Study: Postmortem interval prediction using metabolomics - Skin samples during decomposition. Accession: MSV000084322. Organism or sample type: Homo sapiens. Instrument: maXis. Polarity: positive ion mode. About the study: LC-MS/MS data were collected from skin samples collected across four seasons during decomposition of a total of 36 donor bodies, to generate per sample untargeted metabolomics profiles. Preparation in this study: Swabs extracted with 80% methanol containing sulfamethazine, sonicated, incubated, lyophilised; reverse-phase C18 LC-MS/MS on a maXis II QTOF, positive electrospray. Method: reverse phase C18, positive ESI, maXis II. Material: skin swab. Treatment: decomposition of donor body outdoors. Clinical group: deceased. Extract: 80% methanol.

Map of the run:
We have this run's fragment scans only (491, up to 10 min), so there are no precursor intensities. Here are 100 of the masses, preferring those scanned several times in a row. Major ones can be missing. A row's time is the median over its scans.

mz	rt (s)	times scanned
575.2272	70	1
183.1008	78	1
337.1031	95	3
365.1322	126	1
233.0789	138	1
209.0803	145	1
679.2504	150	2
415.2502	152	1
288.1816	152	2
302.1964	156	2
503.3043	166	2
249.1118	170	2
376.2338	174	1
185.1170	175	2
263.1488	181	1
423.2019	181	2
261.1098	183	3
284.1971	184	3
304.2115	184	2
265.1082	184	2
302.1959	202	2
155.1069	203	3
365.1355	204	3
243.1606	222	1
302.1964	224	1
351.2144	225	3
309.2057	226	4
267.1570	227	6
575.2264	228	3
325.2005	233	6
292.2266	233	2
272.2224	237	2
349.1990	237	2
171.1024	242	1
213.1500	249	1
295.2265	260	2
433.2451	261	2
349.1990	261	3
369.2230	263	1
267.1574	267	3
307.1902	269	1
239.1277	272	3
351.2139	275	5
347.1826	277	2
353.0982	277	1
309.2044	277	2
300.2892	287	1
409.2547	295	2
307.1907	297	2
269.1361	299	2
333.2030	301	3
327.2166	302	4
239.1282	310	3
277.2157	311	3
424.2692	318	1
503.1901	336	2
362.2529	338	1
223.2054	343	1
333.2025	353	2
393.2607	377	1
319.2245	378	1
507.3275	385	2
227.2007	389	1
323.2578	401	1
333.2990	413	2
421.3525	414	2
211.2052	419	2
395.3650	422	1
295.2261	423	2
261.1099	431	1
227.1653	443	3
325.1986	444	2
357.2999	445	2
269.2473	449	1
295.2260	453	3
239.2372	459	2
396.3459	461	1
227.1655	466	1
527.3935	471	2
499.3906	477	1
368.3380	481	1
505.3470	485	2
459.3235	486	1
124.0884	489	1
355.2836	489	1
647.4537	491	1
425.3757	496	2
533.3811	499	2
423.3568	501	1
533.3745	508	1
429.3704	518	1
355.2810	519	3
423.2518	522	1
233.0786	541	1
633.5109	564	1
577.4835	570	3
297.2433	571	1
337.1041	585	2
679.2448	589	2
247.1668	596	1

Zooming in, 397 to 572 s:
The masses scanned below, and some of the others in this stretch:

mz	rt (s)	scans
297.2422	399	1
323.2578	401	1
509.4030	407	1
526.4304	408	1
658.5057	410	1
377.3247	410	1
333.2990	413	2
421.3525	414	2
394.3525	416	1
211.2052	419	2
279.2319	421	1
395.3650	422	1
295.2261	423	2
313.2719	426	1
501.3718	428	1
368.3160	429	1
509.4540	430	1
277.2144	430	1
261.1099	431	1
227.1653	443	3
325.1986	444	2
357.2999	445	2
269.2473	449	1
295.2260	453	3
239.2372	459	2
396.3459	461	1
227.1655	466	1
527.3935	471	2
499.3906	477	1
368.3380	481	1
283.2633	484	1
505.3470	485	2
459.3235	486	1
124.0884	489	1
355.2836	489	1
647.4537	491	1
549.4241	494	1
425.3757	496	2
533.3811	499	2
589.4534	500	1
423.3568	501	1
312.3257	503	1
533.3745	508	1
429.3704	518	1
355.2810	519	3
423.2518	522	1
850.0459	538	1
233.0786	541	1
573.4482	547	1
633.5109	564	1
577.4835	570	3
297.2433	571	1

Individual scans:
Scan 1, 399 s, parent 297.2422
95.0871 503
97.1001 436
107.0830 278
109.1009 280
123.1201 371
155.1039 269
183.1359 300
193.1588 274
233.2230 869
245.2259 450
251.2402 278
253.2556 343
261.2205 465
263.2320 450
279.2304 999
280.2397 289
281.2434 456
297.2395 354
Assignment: Composition C18H33O3+; not identified further. Much of the strong signal is not assigned to this ion.

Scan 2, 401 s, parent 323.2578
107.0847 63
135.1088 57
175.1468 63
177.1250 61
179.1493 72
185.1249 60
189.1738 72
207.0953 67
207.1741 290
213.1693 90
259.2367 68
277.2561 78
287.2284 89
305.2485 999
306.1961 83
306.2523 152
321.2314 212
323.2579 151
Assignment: Best ion formula, uncertain: C20H35O3+. Estimated probability 0.87.
Fragment ions:
323.2579 precursor
305.2485 C20H33O2+ loss of H2O
207.1741 C14H23O+
175.1468 C13H19+
107.0847 C8H11+

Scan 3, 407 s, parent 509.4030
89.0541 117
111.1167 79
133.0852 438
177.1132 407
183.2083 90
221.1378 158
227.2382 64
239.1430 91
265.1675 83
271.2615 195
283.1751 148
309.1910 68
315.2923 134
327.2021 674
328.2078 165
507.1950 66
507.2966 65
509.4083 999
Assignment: Best ion formula, uncertain: C27H57O8+. This scan alone may not settle the call. Estimated probability 0.76.
Candidates for C27H56O8 [M+H]+, with the chance of each:
4% CCCCCCCC(CCCCC)OCCOCCOCCOCCOCCOCCOCCO
4% CCCCCCCCCCCCCOCCOCCOCCOCCOCCOCCOCCO
4% CCCCCCCCC(CCCC)OCCOCCOCCOCCOCCOCCOCCO
3% CC(C)CCCCCCCCCCOCCOCCOCCOCCOCCOCCOCCO
85% not listed
Fragment ions:
509.4083 precursor
327.2021 C14H31O8+
315.2923 C19H39O3+
309.1910 C14H29O7+
283.1751 C12H27O7+
271.2615 C17H35O2+
265.1675 C12H25O6+
227.2382 C15H31O+
111.1167 C8H15+

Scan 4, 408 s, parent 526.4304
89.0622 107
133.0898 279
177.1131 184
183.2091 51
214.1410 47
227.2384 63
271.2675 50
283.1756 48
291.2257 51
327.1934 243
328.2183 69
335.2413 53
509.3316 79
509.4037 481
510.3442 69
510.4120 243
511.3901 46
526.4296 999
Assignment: Best ion formula, uncertain: C27H60NO8+. Estimated probability 0.88. Class: Organooxygen compounds. This scan alone may not settle the call.
Fragment ions:
526.4296 precursor
509.4037 C27H57O8+ loss of NH3
283.1756 C12H27O7+
227.2384 C15H31O+
183.2091 C13H27+

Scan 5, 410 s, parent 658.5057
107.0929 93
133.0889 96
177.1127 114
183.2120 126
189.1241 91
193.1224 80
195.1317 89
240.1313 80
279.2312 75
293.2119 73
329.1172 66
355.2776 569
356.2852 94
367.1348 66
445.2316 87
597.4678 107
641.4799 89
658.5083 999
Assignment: Best ion formula, uncertain: C33H72NO11+. This scan alone may not settle the call.

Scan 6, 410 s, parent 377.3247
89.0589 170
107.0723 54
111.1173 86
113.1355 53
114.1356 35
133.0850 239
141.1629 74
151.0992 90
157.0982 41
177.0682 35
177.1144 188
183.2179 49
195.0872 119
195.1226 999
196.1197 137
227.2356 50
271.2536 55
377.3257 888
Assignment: Likely formula C21H44O5 ([M+H]+, ion C21H45O5+). This scan alone may not settle the call. Estimated probability 0.86.
Candidates for C21H44O5 [M+H]+, with the chance of each:
31% 2-[2-[2-(2-tridecoxyethoxy)ethoxy]ethoxy]ethanol, CCCCCCCCCCCCCOCCOCCOCCOCCO
5% 2-[2-[2-(2-tridecan-5-yloxyethoxy)ethoxy]ethoxy]ethanol, CCCCCCCCC(CCCC)OCCOCCOCCOCCO
5% 2-[2-[2-(2-tridecan-7-yloxyethoxy)ethoxy]ethoxy]ethanol, CCCCCCC(CCCCCC)OCCOCCOCCOCCO
5% 2-[2-[2-(2-tridecan-6-yloxyethoxy)ethoxy]ethoxy]ethanol, CCCCCCCC(CCCCC)OCCOCCOCCOCCO
4% 1-[2-[2-[2-(2-hexoxyethoxy)ethoxy]ethoxy]ethoxy]heptane, CCCCCCCOCCOCCOCCOCCOCCCCCC
50% not listed
Fragment ions:
377.3257 precursor
227.2356 C15H31O+
195.1226 C8H19O5+
141.1629 C10H21+
111.1173 C8H15+

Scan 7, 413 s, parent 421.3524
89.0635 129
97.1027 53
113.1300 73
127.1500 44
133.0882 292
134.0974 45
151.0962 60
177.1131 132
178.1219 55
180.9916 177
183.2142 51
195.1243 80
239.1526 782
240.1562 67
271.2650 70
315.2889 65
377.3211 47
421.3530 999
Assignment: Composition C23H49O6+; not identified further. This scan alone may not settle the call. Much of the strong signal is not assigned to this ion.

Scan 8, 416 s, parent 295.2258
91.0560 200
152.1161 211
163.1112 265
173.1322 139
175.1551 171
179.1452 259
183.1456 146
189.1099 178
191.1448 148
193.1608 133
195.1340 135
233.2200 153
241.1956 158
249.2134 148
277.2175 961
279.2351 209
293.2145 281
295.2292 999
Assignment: Composition C18H31O3+; not identified further. Much of the strong signal is not assigned to this ion.

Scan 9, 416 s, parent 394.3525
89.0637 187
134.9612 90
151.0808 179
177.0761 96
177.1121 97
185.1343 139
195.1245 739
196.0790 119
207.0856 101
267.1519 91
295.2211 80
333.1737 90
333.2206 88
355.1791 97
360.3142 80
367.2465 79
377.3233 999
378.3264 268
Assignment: Likely formula C21H44O5 ([M+NH4]+, ion C21H48NO5+). Estimated probability 0.92. Class: Organooxygen compounds. This scan alone may not settle the call.
Candidates for C21H44O5 [M+NH4]+, with the chance of each:
21% 2-[2-[2-(2-tridecoxyethoxy)ethoxy]ethoxy]ethanol, CCCCCCCCCCCCCOCCOCCOCCOCCO
9% 2-[2-[2-[2-(11-methyldodecoxy)ethoxy]ethoxy]ethoxy]ethanol, CC(C)CCCCCCCCCCOCCOCCOCCOCCO
3% CCCCCCCCCC(C)CCOCCOCCOCCOCCO (in silico)
67% not listed
Fragment ions:
377.3233 C21H45O5+ loss of NH3
360.3142 C20H42NO4+
195.1245 C8H19O5+

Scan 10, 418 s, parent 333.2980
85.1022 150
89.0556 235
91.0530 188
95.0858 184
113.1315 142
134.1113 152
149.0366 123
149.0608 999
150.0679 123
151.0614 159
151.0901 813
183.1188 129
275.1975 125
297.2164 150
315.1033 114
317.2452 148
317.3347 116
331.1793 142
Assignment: Best ion formula, uncertain: C19H41O4+. This scan alone may not settle the call.

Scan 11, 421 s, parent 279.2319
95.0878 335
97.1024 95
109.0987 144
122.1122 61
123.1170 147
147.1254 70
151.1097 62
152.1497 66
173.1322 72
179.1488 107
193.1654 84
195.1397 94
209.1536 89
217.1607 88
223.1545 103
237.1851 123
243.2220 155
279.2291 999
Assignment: Composition C18H31O2+; not identified further.

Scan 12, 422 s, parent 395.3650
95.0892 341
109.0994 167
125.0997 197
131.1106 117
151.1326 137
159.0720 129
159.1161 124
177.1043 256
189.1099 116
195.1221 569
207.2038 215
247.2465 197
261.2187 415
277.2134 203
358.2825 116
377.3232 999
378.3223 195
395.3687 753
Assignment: Best ion formula, uncertain: C29H47+. This scan alone may not settle the call. Much of the strong signal is not assigned to this ion.

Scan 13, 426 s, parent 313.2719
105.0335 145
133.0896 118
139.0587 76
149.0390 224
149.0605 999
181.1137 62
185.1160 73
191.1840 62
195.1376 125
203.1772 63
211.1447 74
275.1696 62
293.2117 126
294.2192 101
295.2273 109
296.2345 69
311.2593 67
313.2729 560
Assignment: Composition C19H37O3+; not identified further. This scan alone may not settle the call.

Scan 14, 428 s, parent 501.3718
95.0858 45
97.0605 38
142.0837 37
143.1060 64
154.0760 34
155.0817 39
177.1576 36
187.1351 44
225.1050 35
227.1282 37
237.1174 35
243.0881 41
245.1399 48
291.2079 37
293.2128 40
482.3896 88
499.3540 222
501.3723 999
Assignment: Best ion formula, uncertain: C26H54NaO7+. Another ion of the same compound would help confirm this.

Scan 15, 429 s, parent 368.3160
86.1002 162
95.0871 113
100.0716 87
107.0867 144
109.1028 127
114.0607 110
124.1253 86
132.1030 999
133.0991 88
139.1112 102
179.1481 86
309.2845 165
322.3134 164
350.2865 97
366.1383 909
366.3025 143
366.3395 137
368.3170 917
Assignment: Best ion formula, uncertain: C22H42NO3+. Estimated probability 0.54.
Fragment ions:
368.3170 precursor
322.3134 C21H40NO+ loss of CH2O2
139.1112 C9H15O+
132.1030 C6H14NO2+
109.1028 C8H13+
107.0867 C8H11+
95.0871 C7H11+

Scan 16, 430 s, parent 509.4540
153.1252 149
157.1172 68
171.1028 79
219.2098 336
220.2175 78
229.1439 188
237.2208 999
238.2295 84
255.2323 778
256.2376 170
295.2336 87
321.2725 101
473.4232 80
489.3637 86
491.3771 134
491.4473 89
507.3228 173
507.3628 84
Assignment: Best ion formula, uncertain: C32H61O4+. This scan alone may not settle the call. Estimated probability 0.78.
Fragment ions:
491.4473 C32H59O3+ loss of H2O
255.2323 C16H31O2+
237.2208 C16H29O+
229.1439 C12H21O4+
219.2098 C16H27+
171.1028 C9H15O3+

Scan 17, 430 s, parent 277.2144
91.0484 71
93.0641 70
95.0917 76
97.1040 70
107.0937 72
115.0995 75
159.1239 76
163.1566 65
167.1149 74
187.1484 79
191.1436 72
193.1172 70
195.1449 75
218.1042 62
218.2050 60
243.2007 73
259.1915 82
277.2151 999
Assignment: Composition C18H29O2+; not identified further. This scan alone may not settle the call.

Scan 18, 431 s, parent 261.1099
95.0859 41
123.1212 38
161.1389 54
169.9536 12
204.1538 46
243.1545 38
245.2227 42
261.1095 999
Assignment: Best ion formula, uncertain: C13H18NaO4+. Another ion of the same compound would help confirm this.

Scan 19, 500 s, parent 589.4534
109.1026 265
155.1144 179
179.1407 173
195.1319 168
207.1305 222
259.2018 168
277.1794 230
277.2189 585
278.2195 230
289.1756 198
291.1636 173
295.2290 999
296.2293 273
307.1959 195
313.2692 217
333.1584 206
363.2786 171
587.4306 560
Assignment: The ion at 295.2290 would be the monomer if this is a proton-bound dimer. By mass alone: 109.1026 C8H13+. No confident formula. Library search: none.

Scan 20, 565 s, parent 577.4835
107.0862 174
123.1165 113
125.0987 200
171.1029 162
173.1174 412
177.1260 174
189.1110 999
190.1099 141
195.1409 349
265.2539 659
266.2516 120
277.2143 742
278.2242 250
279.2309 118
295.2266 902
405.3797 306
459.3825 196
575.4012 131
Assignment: Composition C36H65O5+; not identified further. Estimated probability 0.98.
Fragment ions:
459.3825 C30H51O3+
295.2266 C18H31O3+
279.2309 C18H31O2+
277.2143 C18H29O2+
265.2539 C18H33O+
189.1110 C9H17O4+
177.1260 C12H17O+
173.1174 C9H17O3+
171.1029 C9H15O3+
123.1165 C9H15+
107.0862 C8H11+

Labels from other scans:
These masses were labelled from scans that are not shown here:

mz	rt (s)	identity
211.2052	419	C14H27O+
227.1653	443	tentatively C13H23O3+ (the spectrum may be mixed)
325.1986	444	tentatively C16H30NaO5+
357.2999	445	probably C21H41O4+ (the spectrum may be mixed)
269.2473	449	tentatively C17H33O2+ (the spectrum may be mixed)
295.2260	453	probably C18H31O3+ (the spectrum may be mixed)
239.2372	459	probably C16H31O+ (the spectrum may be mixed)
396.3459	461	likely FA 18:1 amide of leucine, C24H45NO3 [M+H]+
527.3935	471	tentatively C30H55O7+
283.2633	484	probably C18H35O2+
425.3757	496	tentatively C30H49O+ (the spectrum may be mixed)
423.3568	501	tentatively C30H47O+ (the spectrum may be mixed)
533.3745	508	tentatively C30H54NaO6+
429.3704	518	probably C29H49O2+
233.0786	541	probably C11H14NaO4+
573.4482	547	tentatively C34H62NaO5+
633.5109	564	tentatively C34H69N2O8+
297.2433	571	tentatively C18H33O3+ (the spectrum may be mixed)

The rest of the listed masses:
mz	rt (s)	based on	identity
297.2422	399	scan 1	probably C18H33O3+ (the spectrum may be mixed)
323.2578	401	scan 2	tentatively C20H35O3+
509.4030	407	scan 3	tentatively C27H57O8+, in a PEG-type series, so probably a contaminant
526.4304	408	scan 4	tentatively C27H60NO8+
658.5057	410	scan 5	tentatively C33H72NO11+
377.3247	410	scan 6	probably C21H44O5 [M+H]+, in a PEG-type series, so probably a contaminant
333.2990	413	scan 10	tentatively C19H41O4+, in a PEG-type series, so probably a contaminant
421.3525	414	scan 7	probably C23H49O6+ (the spectrum may be mixed), in a PEG-type series, so probably a contaminant
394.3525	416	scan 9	probably C21H44O5 [M+NH4]+
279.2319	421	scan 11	probably C18H31O2+
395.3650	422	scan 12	tentatively C29H47+ (the spectrum may be mixed)
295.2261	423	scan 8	probably C18H31O3+ (the spectrum may be mixed)
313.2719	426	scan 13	probably C19H37O3+
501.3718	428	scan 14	tentatively C26H54NaO7+
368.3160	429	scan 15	tentatively C22H42NO3+
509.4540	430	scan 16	tentatively C32H61O4+
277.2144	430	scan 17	probably C18H29O2+
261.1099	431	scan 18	tentatively C13H18NaO4+
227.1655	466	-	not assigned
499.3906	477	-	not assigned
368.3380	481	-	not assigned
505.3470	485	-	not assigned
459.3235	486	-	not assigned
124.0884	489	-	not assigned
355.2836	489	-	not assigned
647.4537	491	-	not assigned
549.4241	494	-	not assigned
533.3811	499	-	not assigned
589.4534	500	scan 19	not assigned
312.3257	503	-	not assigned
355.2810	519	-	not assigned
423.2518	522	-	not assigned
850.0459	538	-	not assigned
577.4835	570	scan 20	C36H65O5+